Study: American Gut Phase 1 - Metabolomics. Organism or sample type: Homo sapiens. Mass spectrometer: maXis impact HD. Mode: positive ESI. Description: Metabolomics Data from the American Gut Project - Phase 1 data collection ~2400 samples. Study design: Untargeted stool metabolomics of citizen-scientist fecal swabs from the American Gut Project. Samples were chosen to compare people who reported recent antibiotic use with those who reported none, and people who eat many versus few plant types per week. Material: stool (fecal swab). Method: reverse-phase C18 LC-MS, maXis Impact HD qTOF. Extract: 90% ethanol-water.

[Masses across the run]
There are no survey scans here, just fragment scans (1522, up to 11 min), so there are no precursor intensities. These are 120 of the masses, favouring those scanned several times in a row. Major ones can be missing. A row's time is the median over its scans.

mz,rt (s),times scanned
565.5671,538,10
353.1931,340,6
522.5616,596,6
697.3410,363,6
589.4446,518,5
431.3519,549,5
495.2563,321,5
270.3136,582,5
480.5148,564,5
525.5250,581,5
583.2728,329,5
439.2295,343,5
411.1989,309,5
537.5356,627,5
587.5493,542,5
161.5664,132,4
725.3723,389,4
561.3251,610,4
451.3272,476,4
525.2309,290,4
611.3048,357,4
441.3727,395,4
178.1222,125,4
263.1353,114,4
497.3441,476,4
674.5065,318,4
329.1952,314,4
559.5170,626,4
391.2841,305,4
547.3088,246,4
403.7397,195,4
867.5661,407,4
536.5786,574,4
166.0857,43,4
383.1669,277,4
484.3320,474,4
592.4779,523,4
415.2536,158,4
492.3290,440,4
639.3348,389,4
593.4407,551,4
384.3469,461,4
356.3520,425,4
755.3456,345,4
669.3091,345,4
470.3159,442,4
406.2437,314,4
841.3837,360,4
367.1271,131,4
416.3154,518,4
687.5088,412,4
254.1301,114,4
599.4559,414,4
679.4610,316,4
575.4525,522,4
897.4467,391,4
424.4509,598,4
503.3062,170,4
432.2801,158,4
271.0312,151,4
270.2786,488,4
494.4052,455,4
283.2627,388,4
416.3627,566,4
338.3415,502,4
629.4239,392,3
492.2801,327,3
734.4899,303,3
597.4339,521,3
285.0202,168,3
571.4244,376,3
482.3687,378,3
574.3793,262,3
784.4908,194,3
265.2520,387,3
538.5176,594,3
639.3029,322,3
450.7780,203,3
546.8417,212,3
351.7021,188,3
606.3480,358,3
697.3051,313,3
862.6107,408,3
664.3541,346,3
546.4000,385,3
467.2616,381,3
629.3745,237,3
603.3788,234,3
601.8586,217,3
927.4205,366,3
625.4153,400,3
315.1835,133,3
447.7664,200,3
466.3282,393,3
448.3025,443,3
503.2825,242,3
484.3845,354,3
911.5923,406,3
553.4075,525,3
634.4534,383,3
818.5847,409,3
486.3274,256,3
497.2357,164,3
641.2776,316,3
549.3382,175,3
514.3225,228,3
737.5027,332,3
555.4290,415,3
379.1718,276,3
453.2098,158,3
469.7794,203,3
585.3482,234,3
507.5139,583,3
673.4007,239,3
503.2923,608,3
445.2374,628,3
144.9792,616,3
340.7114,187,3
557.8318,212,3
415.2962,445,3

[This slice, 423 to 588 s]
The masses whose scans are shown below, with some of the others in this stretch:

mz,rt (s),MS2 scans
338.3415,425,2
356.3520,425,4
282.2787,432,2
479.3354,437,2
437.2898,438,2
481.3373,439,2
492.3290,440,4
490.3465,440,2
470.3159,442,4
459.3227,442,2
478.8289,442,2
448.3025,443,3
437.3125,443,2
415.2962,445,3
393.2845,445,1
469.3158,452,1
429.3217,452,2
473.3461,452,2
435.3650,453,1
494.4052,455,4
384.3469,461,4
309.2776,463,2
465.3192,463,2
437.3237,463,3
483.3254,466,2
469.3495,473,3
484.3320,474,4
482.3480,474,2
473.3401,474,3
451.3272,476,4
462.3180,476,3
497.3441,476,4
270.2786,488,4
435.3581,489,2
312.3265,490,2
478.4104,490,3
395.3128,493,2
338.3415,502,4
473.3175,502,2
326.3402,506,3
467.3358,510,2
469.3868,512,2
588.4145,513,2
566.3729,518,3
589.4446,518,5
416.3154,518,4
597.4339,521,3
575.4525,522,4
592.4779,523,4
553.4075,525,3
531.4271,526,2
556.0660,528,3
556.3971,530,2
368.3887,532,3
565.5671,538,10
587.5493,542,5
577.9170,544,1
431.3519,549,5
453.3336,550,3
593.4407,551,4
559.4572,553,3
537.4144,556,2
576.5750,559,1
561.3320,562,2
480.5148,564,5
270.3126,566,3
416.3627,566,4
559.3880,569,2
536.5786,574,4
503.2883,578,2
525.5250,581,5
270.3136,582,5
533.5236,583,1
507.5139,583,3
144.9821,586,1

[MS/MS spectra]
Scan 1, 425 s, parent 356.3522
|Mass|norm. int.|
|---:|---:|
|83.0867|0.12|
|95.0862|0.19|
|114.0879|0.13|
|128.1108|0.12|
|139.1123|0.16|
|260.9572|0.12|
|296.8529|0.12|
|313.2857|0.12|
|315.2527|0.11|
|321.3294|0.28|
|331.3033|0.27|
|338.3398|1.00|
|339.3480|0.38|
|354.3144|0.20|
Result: The ion is C22H46NO2+.
Peak formulas, by exact mass:
  m/z 338.3398 C22H44NO+ loss of H2O
  m/z 139.1123 C9H15O+
  m/z 95.0862 C7H11+

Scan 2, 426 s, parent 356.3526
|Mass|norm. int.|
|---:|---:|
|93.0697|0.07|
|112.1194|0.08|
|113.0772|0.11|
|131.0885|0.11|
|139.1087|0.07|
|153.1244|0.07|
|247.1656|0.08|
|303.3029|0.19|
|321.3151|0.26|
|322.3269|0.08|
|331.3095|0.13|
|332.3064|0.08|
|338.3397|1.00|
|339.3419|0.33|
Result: The ion is C22H46NO2+.
Peak formulas, by exact mass:
  m/z 338.3397 C22H44NO+ loss of H2O
  m/z 321.3151 C22H41O+ loss of H2O + NH3
  m/z 303.3029 C22H39+ loss of 2 H2O + NH3
  m/z 93.0697 C7H9+

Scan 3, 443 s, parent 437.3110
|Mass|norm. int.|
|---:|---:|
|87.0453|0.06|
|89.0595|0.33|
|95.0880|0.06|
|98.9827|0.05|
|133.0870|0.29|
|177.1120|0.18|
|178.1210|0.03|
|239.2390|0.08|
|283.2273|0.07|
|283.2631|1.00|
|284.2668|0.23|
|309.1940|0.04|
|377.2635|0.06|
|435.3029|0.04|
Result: Tentative composition C22H45O8+. A better scan would help confirm this.
Peak formulas, by exact mass:
  m/z 283.2631 C18H35O2+
  m/z 177.1120 C8H17O4+
  m/z 89.0595 C4H9O2+

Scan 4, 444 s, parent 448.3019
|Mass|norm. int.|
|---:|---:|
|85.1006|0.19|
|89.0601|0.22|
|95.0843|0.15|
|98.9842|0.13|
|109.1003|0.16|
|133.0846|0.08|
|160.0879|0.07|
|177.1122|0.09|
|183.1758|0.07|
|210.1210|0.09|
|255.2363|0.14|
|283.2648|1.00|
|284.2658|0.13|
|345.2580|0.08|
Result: Fragments with one fitting formula: 109.1003 C8H13+, 89.0601 C4H9O2+, 85.1006 C6H13+. Often a marker: 89.0601 (polyethylene glycol unit); isomers are possible.

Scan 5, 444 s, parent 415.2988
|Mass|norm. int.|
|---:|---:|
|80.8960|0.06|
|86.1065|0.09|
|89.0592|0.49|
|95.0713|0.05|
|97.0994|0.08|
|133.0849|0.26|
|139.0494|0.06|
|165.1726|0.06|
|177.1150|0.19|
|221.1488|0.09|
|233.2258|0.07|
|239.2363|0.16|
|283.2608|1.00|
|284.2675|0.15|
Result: Fragments with one fitting formula: 139.0494 C6H7N2O2+, 89.0592 C4H9O2+. Often a marker: 89.0592 (polyethylene glycol unit); isomers are possible.

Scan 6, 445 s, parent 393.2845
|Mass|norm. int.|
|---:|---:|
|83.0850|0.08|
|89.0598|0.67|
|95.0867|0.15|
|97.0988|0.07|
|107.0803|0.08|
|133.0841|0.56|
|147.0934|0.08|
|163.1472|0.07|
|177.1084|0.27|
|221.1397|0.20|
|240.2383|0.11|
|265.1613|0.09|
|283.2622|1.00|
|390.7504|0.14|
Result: Fragments with one fitting formula: 163.1472 C12H19+, 107.0803 C3H11N2O2+, 89.0598 C4H9O2+, 83.0850 C6H11+. Often a marker: 89.0598 (polyethylene glycol unit); isomers are possible.

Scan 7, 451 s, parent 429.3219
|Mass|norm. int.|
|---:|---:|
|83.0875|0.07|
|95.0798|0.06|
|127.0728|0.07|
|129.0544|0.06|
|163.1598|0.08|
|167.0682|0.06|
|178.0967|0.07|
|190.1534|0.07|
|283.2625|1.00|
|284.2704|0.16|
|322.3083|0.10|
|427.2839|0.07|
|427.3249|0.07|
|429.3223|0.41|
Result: Tentative composition C24H45O6+.
Peak formulas, by exact mass:
  m/z 429.3223 C24H45O6+ precursor
  m/z 283.2625 C18H35O2+
  m/z 129.0544 C6H9O3+

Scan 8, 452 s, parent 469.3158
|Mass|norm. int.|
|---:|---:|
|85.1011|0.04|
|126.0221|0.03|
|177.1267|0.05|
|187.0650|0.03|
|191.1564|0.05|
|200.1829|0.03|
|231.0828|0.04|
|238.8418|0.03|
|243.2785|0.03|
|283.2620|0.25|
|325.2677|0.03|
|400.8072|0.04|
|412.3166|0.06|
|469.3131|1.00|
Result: Fragments with one fitting formula: 85.1011 C6H13+.

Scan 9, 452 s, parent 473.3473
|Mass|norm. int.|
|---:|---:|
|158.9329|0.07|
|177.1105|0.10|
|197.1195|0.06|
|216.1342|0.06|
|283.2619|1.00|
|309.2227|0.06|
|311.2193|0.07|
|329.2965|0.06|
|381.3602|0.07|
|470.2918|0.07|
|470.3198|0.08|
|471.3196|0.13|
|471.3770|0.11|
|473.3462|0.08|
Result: Tentative composition C26H49O7+.
Peak formulas, by exact mass:
  m/z 473.3462 C26H49O7+ precursor
  m/z 311.2193 C18H31O4+
  m/z 283.2619 C18H35O2+

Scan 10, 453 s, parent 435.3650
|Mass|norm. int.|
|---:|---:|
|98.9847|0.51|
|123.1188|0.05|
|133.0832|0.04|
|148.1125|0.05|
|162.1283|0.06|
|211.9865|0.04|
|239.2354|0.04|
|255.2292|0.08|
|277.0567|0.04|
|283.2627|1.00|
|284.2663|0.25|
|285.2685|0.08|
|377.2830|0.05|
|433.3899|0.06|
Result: Tentative composition C24H51O6+. A better scan would help confirm this. Some main peaks are unassigned, so the spectrum may be mixed.

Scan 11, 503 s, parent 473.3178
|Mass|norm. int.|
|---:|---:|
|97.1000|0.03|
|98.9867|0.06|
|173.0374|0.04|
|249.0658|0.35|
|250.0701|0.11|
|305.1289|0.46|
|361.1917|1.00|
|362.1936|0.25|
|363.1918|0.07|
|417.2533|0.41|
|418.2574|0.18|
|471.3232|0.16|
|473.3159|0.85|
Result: Likely formula C29H45O3P ([M+H]+, ion C29H46O3P+). Class: Benzene and substituted derivatives.
Peak formulas, by exact mass:
  m/z 473.3159 C29H46O3P+ precursor
  m/z 417.2533 C25H38O3P+ loss of C4H8
  m/z 361.1917 C21H30O3P+
  m/z 305.1289 C17H22O3P+
  m/z 249.0658 C13H14O3P+
Chance of each structure for C29H45O3P [M+H]+:
  CC(C)(C)c1ccc(OP(C)(=O)Oc2ccc(C(C)(C)C)cc2C(C)(C)C)c(C(C)(C)C)c1 0.25
  bis(2,4-ditert-butylphenyl) methyl phosphite, COP(Oc1ccc(C(C)(C)C)cc1C(C)(C)C)Oc1ccc(C(C)(C)C)cc1C(C)(C)C 0.14
  Cc1cc(C(C)(C)C)c(OP(O)Oc2ccc(C(C)(C)C)cc2C(C)(C)C)c(C(C)(C)C)c1 0.11
  other 0.50

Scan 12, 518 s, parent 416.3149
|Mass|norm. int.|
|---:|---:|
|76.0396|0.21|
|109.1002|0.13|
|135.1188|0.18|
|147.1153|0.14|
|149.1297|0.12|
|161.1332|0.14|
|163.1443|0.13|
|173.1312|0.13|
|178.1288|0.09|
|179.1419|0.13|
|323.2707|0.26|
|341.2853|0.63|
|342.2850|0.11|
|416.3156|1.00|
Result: The ion is C26H42NO3+. Class: Steroids and steroid derivatives.
Peak formulas, by exact mass:
  m/z 416.3156 C26H42NO3+ precursor
  m/z 341.2853 C24H37O+ loss of C2H5NO2
  m/z 323.2707 C24H35+ loss of C2H7NO3
  m/z 179.1419 C12H19O+
  m/z 173.1312 C13H17+
  m/z 109.1002 C8H13+
  m/z 76.0396 C2H6NO2+
Chance of each structure for C26H43NO4 [M+H-H2O]+:
  Glycolithocholic acid, CC(CCC(=O)NCC(=O)O)C1CCC2C3CCC4CC(O)CCC4(C)C3CCC12C 0.25
  other 0.75

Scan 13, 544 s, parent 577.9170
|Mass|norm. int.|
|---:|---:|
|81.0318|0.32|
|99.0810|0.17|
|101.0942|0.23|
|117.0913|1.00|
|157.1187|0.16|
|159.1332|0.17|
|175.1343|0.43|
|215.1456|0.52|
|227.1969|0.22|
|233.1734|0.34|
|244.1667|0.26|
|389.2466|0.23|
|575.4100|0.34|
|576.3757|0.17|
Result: Fragments with one fitting formula: 117.0913 C6H13O2+, 99.0810 C6H11O+.

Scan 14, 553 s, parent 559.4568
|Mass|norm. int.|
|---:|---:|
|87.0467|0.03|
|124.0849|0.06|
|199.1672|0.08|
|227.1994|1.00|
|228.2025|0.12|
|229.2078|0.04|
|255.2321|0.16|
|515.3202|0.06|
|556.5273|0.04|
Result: Likely formula C32H62O7 ([M+H]+, ion C32H63O7+). A better scan would help confirm this.
Peak formulas, by exact mass:
  m/z 255.2321 C16H31O2+
  m/z 227.1994 C14H27O2+
Chance of each structure:
  CCCCCCCCCCCC(=O)OCCOCCOCCOCCOC(=O)CCCCCCCCCCC as [M+H]+ 0.45
  CCCCCCCCCCCC(=O)OCCOCCOCCOCCOCCOCCOCCCCCCCC as [M+H-H2O]+ 0.07
  other 0.48

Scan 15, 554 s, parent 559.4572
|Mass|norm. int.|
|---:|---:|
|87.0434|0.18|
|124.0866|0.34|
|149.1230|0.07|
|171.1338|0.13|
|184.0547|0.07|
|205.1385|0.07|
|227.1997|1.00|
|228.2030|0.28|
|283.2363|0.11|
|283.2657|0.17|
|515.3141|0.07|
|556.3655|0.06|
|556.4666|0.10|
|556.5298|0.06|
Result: Tentative composition C32H63O7+.
Peak formulas, by exact mass:
  m/z 227.1997 C14H27O2+
  m/z 87.0434 C4H7O2+
Chance of each structure for C32H62O7 [M+H]+:
  CCCCCCCCCCCC(=O)OCCOCCOCCOCCOC(=O)CCCCCCCCCCC 0.15
  other 0.85

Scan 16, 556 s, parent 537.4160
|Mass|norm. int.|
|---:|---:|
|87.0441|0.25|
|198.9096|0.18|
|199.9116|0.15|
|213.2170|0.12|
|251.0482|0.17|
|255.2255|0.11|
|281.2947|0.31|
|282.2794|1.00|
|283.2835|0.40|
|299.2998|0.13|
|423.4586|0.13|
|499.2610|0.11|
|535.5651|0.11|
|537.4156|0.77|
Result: Fragments with one fitting formula: 87.0441 C4H7O2+.

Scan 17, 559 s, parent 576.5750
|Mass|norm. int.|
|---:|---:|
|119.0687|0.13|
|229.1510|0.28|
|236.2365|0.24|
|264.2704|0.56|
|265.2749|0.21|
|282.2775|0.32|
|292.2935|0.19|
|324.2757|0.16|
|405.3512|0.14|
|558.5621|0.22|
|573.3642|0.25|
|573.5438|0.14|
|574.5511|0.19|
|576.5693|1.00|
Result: Mass differences fit H2O to 558.5621.

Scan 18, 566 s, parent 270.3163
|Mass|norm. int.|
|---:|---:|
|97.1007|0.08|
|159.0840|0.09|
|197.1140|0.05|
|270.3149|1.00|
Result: Tentative composition C18H40N+.

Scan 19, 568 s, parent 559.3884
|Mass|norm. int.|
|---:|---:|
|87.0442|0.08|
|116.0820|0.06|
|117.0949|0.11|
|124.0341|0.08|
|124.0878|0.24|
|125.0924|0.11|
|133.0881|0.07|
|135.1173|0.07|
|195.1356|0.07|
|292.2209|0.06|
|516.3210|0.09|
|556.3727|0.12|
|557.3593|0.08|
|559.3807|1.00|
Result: Fragments with one fitting formula: 135.1173 C10H15+, 87.0442 C4H7O2+.

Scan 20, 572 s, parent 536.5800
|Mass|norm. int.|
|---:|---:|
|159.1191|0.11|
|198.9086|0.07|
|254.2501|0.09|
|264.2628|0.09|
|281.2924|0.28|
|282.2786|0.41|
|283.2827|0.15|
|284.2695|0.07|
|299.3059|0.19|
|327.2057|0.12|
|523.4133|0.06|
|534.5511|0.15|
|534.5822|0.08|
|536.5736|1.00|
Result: Tentative composition C36H74NO+. A better scan would help confirm this.

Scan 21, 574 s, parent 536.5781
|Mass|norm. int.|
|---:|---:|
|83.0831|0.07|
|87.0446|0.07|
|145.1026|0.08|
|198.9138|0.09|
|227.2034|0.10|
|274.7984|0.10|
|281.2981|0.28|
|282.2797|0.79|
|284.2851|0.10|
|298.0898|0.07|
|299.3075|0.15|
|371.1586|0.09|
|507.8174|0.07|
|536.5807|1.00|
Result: Fragments with one fitting formula: 87.0446 C4H7O2+.

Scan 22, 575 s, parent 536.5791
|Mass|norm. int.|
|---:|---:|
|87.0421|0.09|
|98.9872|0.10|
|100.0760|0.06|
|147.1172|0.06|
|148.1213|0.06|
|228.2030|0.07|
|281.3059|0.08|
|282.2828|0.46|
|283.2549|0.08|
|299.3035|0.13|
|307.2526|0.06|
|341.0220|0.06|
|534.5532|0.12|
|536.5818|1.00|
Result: Fragments with one fitting formula: 147.1172 C11H15+, 100.0760 C5H10NO+.

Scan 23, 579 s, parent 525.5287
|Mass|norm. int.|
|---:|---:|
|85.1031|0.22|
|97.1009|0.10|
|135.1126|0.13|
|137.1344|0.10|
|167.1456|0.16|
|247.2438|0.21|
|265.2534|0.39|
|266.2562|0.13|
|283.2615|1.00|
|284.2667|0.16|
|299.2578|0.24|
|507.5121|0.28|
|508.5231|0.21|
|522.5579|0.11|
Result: Fragments with one fitting formula: 135.1126 C5H15N2O2+, 97.1009 C7H13+.

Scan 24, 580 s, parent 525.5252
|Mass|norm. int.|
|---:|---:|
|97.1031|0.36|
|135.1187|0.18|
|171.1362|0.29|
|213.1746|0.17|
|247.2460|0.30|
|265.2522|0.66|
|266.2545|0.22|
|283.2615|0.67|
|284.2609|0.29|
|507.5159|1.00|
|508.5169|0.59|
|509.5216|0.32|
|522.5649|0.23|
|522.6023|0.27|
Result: The ion is C34H69O3+. A better scan would help confirm this.

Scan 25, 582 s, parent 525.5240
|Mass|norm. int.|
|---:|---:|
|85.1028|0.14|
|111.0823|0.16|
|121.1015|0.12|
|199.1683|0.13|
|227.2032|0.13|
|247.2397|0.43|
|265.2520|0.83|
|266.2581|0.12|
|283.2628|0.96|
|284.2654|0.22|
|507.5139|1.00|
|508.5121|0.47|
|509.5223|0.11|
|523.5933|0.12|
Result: Likely formula C34H68O3 ([M+H]+, ion C34H69O3+). Class: Fatty Acyls.
Peak formulas, by exact mass:
  m/z 507.5139 C34H67O2+ loss of H2O
  m/z 283.2628 C18H35O2+
  m/z 265.2520 C18H33O+
  m/z 199.1683 C12H23O2+
  m/z 121.1015 C9H13+

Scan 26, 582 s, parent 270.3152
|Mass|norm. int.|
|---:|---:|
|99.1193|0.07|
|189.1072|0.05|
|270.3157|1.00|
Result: The ion is C18H40N+. A better scan would help confirm this.

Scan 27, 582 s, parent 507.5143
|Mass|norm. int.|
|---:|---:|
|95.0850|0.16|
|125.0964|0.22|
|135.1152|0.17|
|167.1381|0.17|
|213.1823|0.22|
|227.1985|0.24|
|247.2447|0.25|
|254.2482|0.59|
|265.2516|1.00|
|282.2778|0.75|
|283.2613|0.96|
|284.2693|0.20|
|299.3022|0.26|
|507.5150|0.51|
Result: Comes out with scan 25, and the two masses fit one molecule, C34H68O3, as [M+H]+ there and [M+H-H2O]+ here. That would make the ion C34H67O2+.

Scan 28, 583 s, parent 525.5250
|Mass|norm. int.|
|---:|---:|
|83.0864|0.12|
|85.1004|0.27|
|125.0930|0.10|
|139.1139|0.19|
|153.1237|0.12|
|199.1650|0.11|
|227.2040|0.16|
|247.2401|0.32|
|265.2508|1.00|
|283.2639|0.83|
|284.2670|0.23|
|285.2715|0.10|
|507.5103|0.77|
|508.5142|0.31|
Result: Likely formula C34H68O3 ([M+H]+, ion C34H69O3+). Class: Fatty Acyls.
Peak formulas, by exact mass:
  m/z 507.5103 C34H67O2+ loss of H2O
  m/z 283.2639 C18H35O2+
  m/z 265.2508 C18H33O+
  m/z 247.2401 C18H31+
  m/z 85.1004 C6H13+

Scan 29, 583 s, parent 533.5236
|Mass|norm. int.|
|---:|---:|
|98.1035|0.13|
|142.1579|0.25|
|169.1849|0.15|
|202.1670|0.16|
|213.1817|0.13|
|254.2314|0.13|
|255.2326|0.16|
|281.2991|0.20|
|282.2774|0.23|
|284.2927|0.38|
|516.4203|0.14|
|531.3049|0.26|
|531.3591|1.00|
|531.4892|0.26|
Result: Fragments with one fitting formula: 142.1579 C9H20N+.

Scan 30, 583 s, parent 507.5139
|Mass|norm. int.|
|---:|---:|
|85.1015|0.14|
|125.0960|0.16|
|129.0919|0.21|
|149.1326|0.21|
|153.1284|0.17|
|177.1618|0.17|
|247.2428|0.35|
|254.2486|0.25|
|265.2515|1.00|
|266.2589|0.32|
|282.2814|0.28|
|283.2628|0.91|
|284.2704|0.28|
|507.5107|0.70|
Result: Elutes with scan 25, and the two masses fit one molecule, C34H68O3, as [M+H]+ there and [M+H-H2O]+ here. So this ion is probably C34H67O2+.
Peak formulas, by exact mass:
  m/z 507.5107 C34H67O2+ precursor
  m/z 283.2628 C18H35O2+
  m/z 265.2515 C18H33O+
  m/z 247.2428 C18H31+
  m/z 149.1326 C11H17+
  m/z 125.0960 C8H13O+
  m/z 85.1015 C6H13+

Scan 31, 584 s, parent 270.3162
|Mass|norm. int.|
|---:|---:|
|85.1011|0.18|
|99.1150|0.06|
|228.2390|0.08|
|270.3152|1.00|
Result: The ion is C18H40N+. Class: Organonitrogen compounds.
Peak formulas, by exact mass:
  m/z 270.3152 C18H40N+ precursor
  m/z 85.1011 C6H13+

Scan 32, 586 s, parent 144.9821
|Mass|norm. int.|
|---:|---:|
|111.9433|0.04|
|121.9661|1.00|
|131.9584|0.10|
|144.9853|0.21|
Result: Tentative composition C5H2N2NaS+. A better scan would help confirm this. Some main peaks are unassigned, so the spectrum may be mixed.

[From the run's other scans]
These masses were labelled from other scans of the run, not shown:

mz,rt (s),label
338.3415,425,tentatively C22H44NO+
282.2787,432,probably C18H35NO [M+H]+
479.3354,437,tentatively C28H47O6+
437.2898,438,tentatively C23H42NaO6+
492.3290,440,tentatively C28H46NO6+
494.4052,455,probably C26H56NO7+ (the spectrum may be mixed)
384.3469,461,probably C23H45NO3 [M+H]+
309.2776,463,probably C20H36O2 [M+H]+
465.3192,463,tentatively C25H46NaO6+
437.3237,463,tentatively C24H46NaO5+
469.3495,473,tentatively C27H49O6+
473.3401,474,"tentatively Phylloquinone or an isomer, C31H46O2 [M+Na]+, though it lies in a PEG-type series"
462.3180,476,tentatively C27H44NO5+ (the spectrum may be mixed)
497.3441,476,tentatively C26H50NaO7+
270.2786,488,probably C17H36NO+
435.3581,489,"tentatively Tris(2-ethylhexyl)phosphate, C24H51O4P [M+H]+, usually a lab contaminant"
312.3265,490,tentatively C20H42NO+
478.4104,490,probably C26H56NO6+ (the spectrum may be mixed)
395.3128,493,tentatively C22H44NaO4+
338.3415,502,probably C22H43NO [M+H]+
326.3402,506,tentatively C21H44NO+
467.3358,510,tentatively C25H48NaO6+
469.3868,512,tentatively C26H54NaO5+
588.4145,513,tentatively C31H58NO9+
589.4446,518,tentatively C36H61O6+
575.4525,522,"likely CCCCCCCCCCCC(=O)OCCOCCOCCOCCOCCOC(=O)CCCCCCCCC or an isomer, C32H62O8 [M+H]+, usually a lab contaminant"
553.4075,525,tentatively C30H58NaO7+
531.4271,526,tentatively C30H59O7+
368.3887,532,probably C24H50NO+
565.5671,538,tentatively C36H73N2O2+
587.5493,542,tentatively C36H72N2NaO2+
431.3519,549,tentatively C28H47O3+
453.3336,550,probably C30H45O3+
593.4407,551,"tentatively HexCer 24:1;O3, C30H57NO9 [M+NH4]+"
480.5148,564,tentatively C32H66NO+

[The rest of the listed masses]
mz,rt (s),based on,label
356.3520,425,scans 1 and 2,C22H46NO2+
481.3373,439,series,"probably a PEG-type polymer or detergent, in a series with steps of C2H4O"
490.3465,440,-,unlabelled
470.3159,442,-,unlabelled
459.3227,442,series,"probably a PEG-type polymer or detergent, in a series with steps of C2H4O"
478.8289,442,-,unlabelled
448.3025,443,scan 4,unlabelled
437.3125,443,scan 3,"tentatively C22H45O8+, in a PEG-type series, so probably a contaminant"
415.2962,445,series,"probably a PEG-type polymer or detergent, in a series with steps of C2H4O"
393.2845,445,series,"probably a PEG-type polymer or detergent, in a series with steps of C2H4O"
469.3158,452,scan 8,unlabelled
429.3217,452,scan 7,tentatively C24H45O6+
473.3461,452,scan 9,tentatively C26H49O7+
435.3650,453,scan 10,tentatively C24H51O6+ (the spectrum may be mixed)
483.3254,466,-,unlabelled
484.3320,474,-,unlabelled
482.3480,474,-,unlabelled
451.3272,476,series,"probably a PEG-type polymer or detergent, in a series with steps of C2H4O"
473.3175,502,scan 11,probably C29H45O3P [M+H]+
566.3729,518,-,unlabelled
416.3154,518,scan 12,C26H42NO3+
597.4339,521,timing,"probably [M+Na]+ of the molecule that gives 575.4525 (C32H62O8), usually a lab contaminant"
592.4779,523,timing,"probably [M+NH4]+ of the molecule that gives 575.4525 (C32H62O8), usually a lab contaminant"
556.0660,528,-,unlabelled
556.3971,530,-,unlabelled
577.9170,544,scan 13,unlabelled
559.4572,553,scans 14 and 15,probably C32H62O7 [M+H]+
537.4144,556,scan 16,unlabelled
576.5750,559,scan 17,unlabelled
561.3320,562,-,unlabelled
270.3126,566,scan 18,tentatively C18H40N+
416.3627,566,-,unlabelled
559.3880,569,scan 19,unlabelled
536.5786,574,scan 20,tentatively C36H74NO+
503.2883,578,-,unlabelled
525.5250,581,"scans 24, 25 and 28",probably C34H68O3 [M+H]+
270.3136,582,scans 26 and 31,probably C18H40N+
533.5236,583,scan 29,unlabelled
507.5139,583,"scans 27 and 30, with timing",probably [M+H-H2O]+ of the molecule that gives 525.5250 (C34H68O3)
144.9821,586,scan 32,tentatively C5H2N2NaS+ (the spectrum may be mixed)

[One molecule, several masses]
- At 522 s, 3 masses probably come from one molecule, likely CCCCCCCCCCCC(=O)OCCOCCOCCOCCOCCOC(=O)CCCCCCCCC or an isomer (C32H62O8), usually a lab contaminant: 575.4525 [M+H]+, 597.4339 [M+Na]+ and 592.4779 [M+NH4]+.
- At 581 s, 2 masses probably come from one molecule, C34H68O3: 525.5250 [M+H]+ and 507.5139 [M+H-H2O]+.